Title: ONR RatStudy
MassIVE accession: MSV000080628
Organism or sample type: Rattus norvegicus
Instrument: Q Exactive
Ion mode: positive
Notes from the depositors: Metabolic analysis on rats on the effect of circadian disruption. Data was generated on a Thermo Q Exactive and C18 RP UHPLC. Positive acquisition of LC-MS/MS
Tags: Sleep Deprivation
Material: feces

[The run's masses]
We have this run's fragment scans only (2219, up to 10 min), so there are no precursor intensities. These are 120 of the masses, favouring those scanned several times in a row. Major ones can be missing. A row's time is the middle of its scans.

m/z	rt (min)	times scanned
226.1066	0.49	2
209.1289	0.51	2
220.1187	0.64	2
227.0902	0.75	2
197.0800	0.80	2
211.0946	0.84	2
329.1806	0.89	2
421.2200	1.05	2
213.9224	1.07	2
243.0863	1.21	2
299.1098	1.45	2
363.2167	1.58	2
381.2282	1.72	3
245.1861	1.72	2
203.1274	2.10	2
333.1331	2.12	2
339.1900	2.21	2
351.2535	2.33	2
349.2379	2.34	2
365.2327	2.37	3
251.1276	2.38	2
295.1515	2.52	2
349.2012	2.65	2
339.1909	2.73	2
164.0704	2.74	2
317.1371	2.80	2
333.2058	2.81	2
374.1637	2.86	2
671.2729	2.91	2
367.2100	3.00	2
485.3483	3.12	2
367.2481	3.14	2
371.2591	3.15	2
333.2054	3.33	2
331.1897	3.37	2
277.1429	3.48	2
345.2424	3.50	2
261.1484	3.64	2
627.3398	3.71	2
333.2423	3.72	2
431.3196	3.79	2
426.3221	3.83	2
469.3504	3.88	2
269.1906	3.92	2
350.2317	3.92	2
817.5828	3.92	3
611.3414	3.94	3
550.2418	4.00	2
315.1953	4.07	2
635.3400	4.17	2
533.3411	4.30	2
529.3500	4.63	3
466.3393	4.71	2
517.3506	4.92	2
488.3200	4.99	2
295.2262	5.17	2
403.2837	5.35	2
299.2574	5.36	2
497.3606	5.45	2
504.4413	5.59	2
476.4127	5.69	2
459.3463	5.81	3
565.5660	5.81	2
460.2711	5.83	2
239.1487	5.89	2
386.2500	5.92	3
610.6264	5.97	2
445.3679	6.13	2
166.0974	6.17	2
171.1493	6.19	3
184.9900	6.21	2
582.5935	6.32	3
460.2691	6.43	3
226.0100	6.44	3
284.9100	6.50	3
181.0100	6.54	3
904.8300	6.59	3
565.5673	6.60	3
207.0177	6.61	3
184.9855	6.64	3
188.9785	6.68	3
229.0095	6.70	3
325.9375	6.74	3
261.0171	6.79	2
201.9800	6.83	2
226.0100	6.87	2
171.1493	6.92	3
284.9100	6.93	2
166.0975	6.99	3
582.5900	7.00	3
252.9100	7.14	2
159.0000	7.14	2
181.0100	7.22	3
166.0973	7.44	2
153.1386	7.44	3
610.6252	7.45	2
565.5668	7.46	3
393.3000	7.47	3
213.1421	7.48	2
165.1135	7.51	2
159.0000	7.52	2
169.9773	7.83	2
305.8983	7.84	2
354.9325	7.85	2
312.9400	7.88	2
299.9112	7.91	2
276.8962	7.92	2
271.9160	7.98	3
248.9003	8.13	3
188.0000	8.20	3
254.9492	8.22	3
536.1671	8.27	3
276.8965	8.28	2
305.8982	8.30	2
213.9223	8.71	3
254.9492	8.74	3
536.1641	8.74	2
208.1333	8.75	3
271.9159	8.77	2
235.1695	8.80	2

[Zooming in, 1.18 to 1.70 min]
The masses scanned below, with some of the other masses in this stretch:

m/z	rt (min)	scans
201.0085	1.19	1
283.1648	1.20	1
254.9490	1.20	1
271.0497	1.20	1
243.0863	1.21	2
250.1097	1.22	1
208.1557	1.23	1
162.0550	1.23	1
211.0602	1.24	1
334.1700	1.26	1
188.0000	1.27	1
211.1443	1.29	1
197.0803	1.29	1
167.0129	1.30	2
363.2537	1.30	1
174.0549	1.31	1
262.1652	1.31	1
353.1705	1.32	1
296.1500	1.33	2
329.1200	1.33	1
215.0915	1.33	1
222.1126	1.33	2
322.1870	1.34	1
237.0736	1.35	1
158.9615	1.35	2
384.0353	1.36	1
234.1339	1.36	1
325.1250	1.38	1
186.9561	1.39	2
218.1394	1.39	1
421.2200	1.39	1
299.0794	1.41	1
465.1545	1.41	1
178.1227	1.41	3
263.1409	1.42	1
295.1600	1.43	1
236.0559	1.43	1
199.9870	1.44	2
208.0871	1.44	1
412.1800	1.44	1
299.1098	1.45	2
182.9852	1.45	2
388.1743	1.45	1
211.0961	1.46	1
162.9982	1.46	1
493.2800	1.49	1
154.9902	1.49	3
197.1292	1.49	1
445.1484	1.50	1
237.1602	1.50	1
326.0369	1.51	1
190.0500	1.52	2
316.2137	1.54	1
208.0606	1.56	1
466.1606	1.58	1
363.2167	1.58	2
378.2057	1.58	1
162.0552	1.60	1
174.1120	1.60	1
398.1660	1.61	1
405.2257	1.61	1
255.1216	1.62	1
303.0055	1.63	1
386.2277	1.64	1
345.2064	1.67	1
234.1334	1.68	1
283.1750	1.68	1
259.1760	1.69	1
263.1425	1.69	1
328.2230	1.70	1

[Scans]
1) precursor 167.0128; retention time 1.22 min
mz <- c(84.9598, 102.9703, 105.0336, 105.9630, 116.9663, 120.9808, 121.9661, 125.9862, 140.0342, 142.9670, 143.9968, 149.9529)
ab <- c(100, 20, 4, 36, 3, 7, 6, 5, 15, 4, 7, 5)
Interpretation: Reads as inorganic or metal-containing ion.

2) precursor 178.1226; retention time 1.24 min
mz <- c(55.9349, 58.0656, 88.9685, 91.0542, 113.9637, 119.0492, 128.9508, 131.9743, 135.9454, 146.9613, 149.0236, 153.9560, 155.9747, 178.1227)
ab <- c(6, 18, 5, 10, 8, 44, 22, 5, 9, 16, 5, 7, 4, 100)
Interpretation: [M]+ of C11H16NO; best candidate, uncertain: trimethyl(phenacyl)azanium, C[N+](C)(C)CC(=O)c1ccccc1.

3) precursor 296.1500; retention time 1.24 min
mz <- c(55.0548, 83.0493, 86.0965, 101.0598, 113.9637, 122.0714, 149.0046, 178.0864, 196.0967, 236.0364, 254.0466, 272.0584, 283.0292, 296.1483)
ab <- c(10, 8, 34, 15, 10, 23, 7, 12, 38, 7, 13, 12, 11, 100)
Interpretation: Best ion formula, uncertain: C15H22NO5+. A better scan would help confirm this.
Peaks:
  55.0548: C4H7+
  83.0493: C5H7O+
  86.0965: C5H12N+
  101.0598: C5H9O2+
  178.0864: C10H12NO2+
  196.0967: C10H14NO3+
  296.1483: C15H22NO5+ precursor

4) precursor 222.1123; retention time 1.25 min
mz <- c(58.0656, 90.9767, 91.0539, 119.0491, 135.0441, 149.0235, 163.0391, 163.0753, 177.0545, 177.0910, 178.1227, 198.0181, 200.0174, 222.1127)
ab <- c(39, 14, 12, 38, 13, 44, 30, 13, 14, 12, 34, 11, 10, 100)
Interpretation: Likely formula C12H15NO3 ([M+H]+, ion C12H16NO3+). A better scan would help confirm this.
Peaks:
  58.0656: C3H8N+
  91.0539: C7H7+
  119.0491: C8H7O+
  135.0441: C8H7O2+ (loss of C4H9NO)
  149.0235: C8H5O3+ (loss of C4H11N)
  163.0391: C9H7O3+ (loss of C3H9N)
  163.0753: C10H11O2+ (loss of C2H5NO)
  177.0545: C10H9O3+ (loss of C2H7N)
  177.0910: C11H13O2+ (loss of CH3NO)
  178.1227: C11H16NO+ (loss of CO2)
  222.1127: C12H16NO3+ precursor

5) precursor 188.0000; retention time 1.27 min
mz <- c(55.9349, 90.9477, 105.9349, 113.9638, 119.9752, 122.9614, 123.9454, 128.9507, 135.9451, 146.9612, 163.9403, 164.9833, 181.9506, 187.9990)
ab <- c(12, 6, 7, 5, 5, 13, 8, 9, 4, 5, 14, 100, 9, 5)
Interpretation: Reads as inorganic or metal-containing ion.

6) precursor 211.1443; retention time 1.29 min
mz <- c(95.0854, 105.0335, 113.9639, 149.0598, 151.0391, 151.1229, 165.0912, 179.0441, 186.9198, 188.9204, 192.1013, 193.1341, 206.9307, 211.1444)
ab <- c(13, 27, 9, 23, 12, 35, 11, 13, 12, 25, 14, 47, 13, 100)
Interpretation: Best ion formula, uncertain: C11H19N2O2+. A better scan would help confirm this.
Peaks:
  95.0854: C7H11+
  105.0335: C7H5O+
  151.1229: C9H15N2+ (loss of C2H4O2)
  165.0912: C10H13O2+ (loss of CH6N2)
  193.1341: C11H17N2O+ (loss of H2O)
  211.1444: C11H19N2O2+ precursor

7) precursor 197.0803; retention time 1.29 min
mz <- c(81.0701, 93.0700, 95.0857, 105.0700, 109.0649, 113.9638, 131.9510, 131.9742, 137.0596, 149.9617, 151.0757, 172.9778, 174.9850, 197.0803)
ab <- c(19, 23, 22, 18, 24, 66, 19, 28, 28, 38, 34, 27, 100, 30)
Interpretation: Best ion formula, uncertain: C10H13O4+. Much of the strong signal is not assigned to this ion.

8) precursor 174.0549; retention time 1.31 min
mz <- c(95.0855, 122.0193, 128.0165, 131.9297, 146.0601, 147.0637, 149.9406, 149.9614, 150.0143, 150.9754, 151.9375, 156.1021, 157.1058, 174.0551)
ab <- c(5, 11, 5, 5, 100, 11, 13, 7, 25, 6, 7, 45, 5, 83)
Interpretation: Best ion formula, uncertain: C10H8NO2+. Possibly formed in the source.

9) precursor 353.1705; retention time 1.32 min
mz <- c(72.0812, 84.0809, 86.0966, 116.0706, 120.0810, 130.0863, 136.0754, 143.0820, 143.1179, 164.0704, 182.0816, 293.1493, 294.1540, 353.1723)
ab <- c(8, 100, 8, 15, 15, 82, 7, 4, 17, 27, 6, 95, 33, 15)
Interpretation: Mass differences fit C2H4O2 to 293.1493. By mass alone: 120.0810 C8H10N+, 116.0706 C5H10NO2+, 86.0966 C5H12N+, 84.0809 C5H10N+, 72.0812 C4H10N+. Possible markers: 120.0810 (phenylalanine immonium), 84.0809 (lysine or pipecolate immonium). Ranked ion formulas (unconfirmed): C17H25N2O6+, score 0.29. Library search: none.

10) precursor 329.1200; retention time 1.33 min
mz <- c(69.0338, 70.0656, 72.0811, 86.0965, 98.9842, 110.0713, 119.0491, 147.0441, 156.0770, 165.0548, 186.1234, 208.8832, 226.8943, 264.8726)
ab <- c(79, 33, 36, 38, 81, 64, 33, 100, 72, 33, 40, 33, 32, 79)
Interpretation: By mass alone: 86.0965 C5H12N+, 72.0811 C4H10N+, 70.0656 C4H8N+. Possible markers: 86.0965 (leucine or isoleucine immonium), 70.0656 (proline immonium). No formula scored well. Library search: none.

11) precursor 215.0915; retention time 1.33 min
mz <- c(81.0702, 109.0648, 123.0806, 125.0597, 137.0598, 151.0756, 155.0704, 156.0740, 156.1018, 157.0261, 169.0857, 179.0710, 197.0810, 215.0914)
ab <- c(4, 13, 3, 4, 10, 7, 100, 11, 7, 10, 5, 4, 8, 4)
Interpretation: Likely formula C10H14O5 ([M+H]+, ion C10H15O5+).
Peaks:
  109.0648: C7H9O+
  125.0597: C7H9O2+ (loss of C3H6O3)
  137.0598: C8H9O2+ (loss of C2H6O3)
  151.0756: C9H11O2+ (loss of CH2O2 + H2O)
  155.0704: C8H11O3+ (loss of C2H4O2)
  169.0857: C9H13O3+ (loss of CH2O2)
  179.0710: C10H11O3+ (loss of 2 H2O)
  197.0810: C10H13O4+ (loss of H2O)
  215.0914: C10H15O5+ precursor

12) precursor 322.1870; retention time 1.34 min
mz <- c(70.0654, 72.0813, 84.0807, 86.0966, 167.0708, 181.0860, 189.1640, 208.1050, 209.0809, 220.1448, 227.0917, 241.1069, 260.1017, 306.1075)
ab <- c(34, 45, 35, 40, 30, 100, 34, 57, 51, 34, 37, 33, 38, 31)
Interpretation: By mass alone: 86.0966 C5H12N+, 84.0807 C5H10N+, 72.0813 C4H10N+, 70.0654 C4H8N+. Possible markers: 86.0966 (leucine or isoleucine immonium), 84.0807 (lysine or pipecolate immonium), 70.0654 (proline immonium). No formula scored well. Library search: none.

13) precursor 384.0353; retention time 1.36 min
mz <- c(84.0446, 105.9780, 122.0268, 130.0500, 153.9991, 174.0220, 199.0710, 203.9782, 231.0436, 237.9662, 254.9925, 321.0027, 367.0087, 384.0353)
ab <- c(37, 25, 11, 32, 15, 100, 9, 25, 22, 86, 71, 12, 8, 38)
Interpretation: Best ion formula, uncertain: C11H18N3O6S3+.
Peaks:
  84.0446: C4H6NO+
  122.0268: C3H8NO2S+
  130.0500: C5H8NO3+
  153.9991: C3H8NO2S2+
  174.0220: C6H8NO3S+
  199.0710: C8H11N2O4+
  203.9782: C6H6NO3S2+
  231.0436: C8H11N2O4S+
  237.9662: C6H8NO3S3+
  254.9925: C6H11N2O3S3+
  321.0027: C10H13N2O4S3+ (loss of CH5NO2)
  367.0087: C11H15N2O6S3+ (loss of NH3)
  384.0353: C11H18N3O6S3+ precursor
Candidates for C11H19N3O7S3 [M+H-H2O]+, with the chance of each:
  NC(CCC(=O)NC(CSSSCC(N)C(=O)O)C(=O)O)C(=O)O (in silico) 9%
  NC(CSSSCC(N)C(=O)NC(CCC(=O)O)C(=O)O)C(=O)O (in silico) 8%
  not listed 83%

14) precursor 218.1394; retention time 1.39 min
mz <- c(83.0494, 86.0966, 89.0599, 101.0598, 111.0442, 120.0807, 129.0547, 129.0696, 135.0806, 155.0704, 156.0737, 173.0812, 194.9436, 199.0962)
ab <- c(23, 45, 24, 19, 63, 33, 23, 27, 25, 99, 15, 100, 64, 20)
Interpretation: The ion is C10H20NO4+.
Peaks:
  83.0494: C5H7O+
  86.0966: C5H12N+
  89.0599: C4H9O2+
  101.0598: C5H9O2+
  111.0442: C6H7O2+
  120.0807: C8H10N+
  129.0547: C6H9O3+ (loss of C4H11NO)
  129.0696: C10H9+
  135.0806: C9H11O+
  155.0704: C8H11O3+
  173.0812: C8H13O4+ (loss of C2H7N)

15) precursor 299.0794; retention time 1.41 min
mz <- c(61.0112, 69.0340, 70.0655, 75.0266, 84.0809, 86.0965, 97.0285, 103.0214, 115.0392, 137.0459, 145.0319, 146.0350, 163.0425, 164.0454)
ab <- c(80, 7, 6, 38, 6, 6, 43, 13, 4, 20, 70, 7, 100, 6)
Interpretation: [M+H]+, C11H14N4O4S, CSCC1OC(n2cnc3c(=O)nc[nH]c32)C(O)C1O, 5'-Methylthioinosine [level 2] Isomers are not excluded.
Peaks:
  61.0112: C2H5S+
  69.0340: C4H5O+
  75.0266: C3H7S+
  97.0285: C5H5O2+
  103.0214: C4H7OS+
  115.0392: C5H7O3+
  137.0459: C5H5N4O+ (*n1cnc2c(=O)nc[nH]c21)
  145.0319: C6H9O2S+
  163.0425: C6H11O3S+ (*C1OC(CSC)C(O)C1O)

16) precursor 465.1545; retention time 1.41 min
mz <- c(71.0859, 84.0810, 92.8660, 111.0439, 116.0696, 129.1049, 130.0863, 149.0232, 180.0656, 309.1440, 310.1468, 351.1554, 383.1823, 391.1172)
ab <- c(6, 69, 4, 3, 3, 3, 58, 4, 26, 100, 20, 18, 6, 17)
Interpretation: By mass alone: 84.0810 C5H10N+, 71.0859 C5H11+. Possible markers: 84.0810 (lysine or pipecolate immonium). No formula scored well. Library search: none.

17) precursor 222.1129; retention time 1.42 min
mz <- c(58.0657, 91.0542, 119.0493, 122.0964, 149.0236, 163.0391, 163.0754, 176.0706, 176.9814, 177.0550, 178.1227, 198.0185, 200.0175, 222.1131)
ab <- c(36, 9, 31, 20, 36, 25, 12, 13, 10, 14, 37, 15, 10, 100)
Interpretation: Likely formula C12H15NO3 ([M+H]+, ion C12H16NO3+).
Peaks:
  58.0657: C3H8N+
  91.0542: C7H7+
  119.0493: C8H7O+
  122.0964: C8H12N+
  149.0236: C8H5O3+ (loss of C4H11N)
  163.0391: C9H7O3+ (loss of C3H9N)
  163.0754: C10H11O2+ (loss of C2H5NO)
  176.0706: C10H10NO2+ (loss of C2H6O)
  177.0550: C10H9O3+ (loss of C2H7N)
  178.1227: C11H16NO+ (loss of CO2)
  222.1131: C12H16NO3+ precursor

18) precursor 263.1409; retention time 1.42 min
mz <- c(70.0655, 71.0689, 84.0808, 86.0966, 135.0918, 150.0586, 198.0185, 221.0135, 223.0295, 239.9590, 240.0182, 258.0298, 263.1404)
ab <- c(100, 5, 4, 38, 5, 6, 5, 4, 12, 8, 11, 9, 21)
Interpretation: Likely formula C11H22N2O3S ([M+H]+, ion C11H23N2O3S+). Likely class: Carboxylic acids and derivatives. A better scan would help confirm this.
Peaks:
  70.0655: C4H8N+
  86.0966: C5H12N+
  135.0918: C8H11N2+
  150.0586: C5H12NO2S+
  263.1404: C11H23N2O3S+ precursor

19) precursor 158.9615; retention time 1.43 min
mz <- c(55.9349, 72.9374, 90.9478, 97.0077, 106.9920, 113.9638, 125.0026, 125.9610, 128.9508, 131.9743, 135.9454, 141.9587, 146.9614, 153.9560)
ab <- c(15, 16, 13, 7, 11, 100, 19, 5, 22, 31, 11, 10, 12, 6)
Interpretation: Reads as salt cluster ion.

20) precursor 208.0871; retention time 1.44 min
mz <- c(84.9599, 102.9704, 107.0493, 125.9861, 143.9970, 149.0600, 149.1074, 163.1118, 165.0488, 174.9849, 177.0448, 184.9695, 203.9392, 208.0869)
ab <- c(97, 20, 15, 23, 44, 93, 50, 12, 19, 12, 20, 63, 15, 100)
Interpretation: Likely calcium adduct ion: CaC7H17N2ONa+.

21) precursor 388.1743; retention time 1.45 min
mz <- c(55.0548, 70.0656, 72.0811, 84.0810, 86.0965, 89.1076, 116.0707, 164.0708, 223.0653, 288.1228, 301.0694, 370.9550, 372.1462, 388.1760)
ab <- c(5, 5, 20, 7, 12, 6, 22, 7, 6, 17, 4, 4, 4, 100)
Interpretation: By mass alone: 116.0707 C5H10NO2+, 89.1076 C4H13N2+, 86.0965 C5H12N+, 84.0810 C5H10N+, 72.0811 C4H10N+, 70.0656 C4H8N+, 55.0548 C4H7+. Possible markers: 86.0965 (leucine or isoleucine immonium), 84.0810 (lysine or pipecolate immonium), 70.0656 (proline immonium). Ranked ion formulas (unconfirmed): C21H26NO6+, score 0.45. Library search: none.

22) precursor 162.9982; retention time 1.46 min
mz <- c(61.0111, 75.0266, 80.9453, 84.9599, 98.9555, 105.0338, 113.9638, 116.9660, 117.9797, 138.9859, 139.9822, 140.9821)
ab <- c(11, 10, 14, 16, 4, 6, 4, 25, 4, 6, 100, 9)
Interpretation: Reads as inorganic or metal-containing ion.

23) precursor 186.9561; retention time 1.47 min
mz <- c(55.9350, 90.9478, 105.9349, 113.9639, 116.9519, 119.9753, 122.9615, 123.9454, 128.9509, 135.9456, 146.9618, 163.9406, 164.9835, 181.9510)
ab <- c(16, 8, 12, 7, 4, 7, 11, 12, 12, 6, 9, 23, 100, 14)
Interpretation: Reads as inorganic or metal-containing ion.

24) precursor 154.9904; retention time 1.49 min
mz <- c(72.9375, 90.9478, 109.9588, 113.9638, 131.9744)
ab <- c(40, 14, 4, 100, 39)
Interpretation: Reads as inorganic or metal-containing ion.

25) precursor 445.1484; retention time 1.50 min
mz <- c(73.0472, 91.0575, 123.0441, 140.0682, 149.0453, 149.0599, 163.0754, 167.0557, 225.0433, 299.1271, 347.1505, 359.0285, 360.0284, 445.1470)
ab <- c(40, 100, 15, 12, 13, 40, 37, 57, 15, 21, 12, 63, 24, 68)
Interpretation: Reads as siloxane background ion.

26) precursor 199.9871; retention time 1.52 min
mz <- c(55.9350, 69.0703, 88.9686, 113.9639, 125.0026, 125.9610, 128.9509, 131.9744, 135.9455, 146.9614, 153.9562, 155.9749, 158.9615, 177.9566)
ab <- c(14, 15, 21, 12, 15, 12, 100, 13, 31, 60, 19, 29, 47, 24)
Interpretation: Reads as inorganic or metal-containing ion.

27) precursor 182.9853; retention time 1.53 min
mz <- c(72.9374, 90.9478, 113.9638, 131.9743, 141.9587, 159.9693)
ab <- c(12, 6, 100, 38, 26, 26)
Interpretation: Reads as inorganic or metal-containing ion.

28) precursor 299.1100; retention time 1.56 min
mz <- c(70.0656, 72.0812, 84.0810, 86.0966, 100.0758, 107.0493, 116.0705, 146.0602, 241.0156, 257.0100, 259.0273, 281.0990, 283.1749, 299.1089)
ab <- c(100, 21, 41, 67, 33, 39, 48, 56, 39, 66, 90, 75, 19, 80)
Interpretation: Mass differences fit H2O to 281.0990. By mass alone: 116.0705 C5H10NO2+, 86.0966 C5H12N+, 84.0810 C5H10N+, 72.0812 C4H10N+, 70.0656 C4H8N+. Possible markers: 86.0966 (leucine or isoleucine immonium), 84.0810 (lysine or pipecolate immonium), 70.0656 (proline immonium). No formula scored well. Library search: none.

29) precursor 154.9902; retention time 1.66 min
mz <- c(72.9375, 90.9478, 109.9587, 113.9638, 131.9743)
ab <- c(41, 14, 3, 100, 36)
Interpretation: Reads as inorganic or metal-containing ion.

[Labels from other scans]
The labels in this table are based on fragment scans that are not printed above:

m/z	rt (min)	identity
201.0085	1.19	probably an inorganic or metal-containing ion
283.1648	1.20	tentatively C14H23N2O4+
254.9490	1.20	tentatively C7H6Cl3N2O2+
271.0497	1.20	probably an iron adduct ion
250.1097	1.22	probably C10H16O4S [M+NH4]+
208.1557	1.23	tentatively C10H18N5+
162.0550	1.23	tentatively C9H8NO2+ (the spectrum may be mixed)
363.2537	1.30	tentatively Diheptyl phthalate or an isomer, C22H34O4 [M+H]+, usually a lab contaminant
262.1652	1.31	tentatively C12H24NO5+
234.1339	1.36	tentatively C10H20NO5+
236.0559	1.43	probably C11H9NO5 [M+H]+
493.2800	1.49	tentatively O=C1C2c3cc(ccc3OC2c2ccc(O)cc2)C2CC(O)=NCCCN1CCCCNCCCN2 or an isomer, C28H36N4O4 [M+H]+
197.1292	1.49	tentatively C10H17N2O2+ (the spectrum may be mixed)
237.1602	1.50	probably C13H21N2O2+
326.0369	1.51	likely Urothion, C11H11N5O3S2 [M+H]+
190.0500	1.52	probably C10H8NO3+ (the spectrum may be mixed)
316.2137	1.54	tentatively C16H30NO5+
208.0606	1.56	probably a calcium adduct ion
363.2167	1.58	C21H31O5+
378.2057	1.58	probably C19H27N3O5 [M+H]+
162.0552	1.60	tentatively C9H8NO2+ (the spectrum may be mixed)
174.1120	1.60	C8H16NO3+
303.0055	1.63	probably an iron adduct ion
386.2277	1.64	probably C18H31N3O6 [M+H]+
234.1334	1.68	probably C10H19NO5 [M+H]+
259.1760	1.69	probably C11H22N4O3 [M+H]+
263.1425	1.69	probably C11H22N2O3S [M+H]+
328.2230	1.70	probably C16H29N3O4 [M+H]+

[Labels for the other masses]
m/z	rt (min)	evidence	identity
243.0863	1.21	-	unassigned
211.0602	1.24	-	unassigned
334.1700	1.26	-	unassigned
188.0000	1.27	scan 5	probably an inorganic or metal-containing ion
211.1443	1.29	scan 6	tentatively C11H19N2O2+
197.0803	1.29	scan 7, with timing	probably [M+H-H2O]+ of the molecule that gives 215.0915 (C10H14O5)
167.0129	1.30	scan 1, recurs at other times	probably an inorganic or metal-containing ion (perhaps background, or a peak's tail)
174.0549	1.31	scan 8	tentatively C10H8NO2+
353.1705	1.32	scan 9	unassigned
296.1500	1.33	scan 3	tentatively C15H22NO5+
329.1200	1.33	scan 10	unassigned
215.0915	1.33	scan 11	probably C10H14O5 [M+H]+
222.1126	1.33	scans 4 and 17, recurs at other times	probably C12H15NO3 [M+H]+ (perhaps background, or a peak's tail)
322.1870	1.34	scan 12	unassigned
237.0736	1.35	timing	probably [M+Na]+ of the molecule that gives 215.0915 (C10H14O5)
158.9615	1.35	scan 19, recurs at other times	probably a salt cluster ion (perhaps background, or a peak's tail)
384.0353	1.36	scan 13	tentatively C11H18N3O6S3+
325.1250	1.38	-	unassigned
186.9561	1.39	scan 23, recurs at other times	probably an inorganic or metal-containing ion (perhaps background, or a peak's tail)
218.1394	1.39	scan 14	C10H20NO4+
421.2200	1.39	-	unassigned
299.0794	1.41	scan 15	putatively 5'-Methylthioinosine, C11H14N4O4S [M+H]+
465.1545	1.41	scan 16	unassigned
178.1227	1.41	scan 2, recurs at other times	tentatively trimethyl(phenacyl)azanium, C11H16NO [M]+ (perhaps background, or a peak's tail)
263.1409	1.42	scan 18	probably C11H22N2O3S [M+H]+
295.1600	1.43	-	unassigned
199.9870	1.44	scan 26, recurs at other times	probably an inorganic or metal-containing ion (perhaps background, or a peak's tail)
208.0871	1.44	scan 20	probably a calcium adduct ion
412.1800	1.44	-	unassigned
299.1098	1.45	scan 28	unassigned
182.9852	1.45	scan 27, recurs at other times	probably an inorganic or metal-containing ion (perhaps background, or a peak's tail)
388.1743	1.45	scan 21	unassigned
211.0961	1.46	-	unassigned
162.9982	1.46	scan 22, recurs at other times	probably an inorganic or metal-containing ion (perhaps background, or a peak's tail)
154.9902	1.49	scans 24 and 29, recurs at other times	probably an inorganic or metal-containing ion (perhaps background, or a peak's tail)
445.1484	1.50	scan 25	probably a siloxane background ion
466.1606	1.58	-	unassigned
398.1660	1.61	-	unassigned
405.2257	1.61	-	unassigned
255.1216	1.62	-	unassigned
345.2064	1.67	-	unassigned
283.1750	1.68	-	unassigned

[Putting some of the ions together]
- At 1.33 min, 3 masses probably come from one molecule, C10H14O5: 215.0915 [M+H]+, 237.0736 [M+Na]+ and 197.0803 [M+H-H2O]+.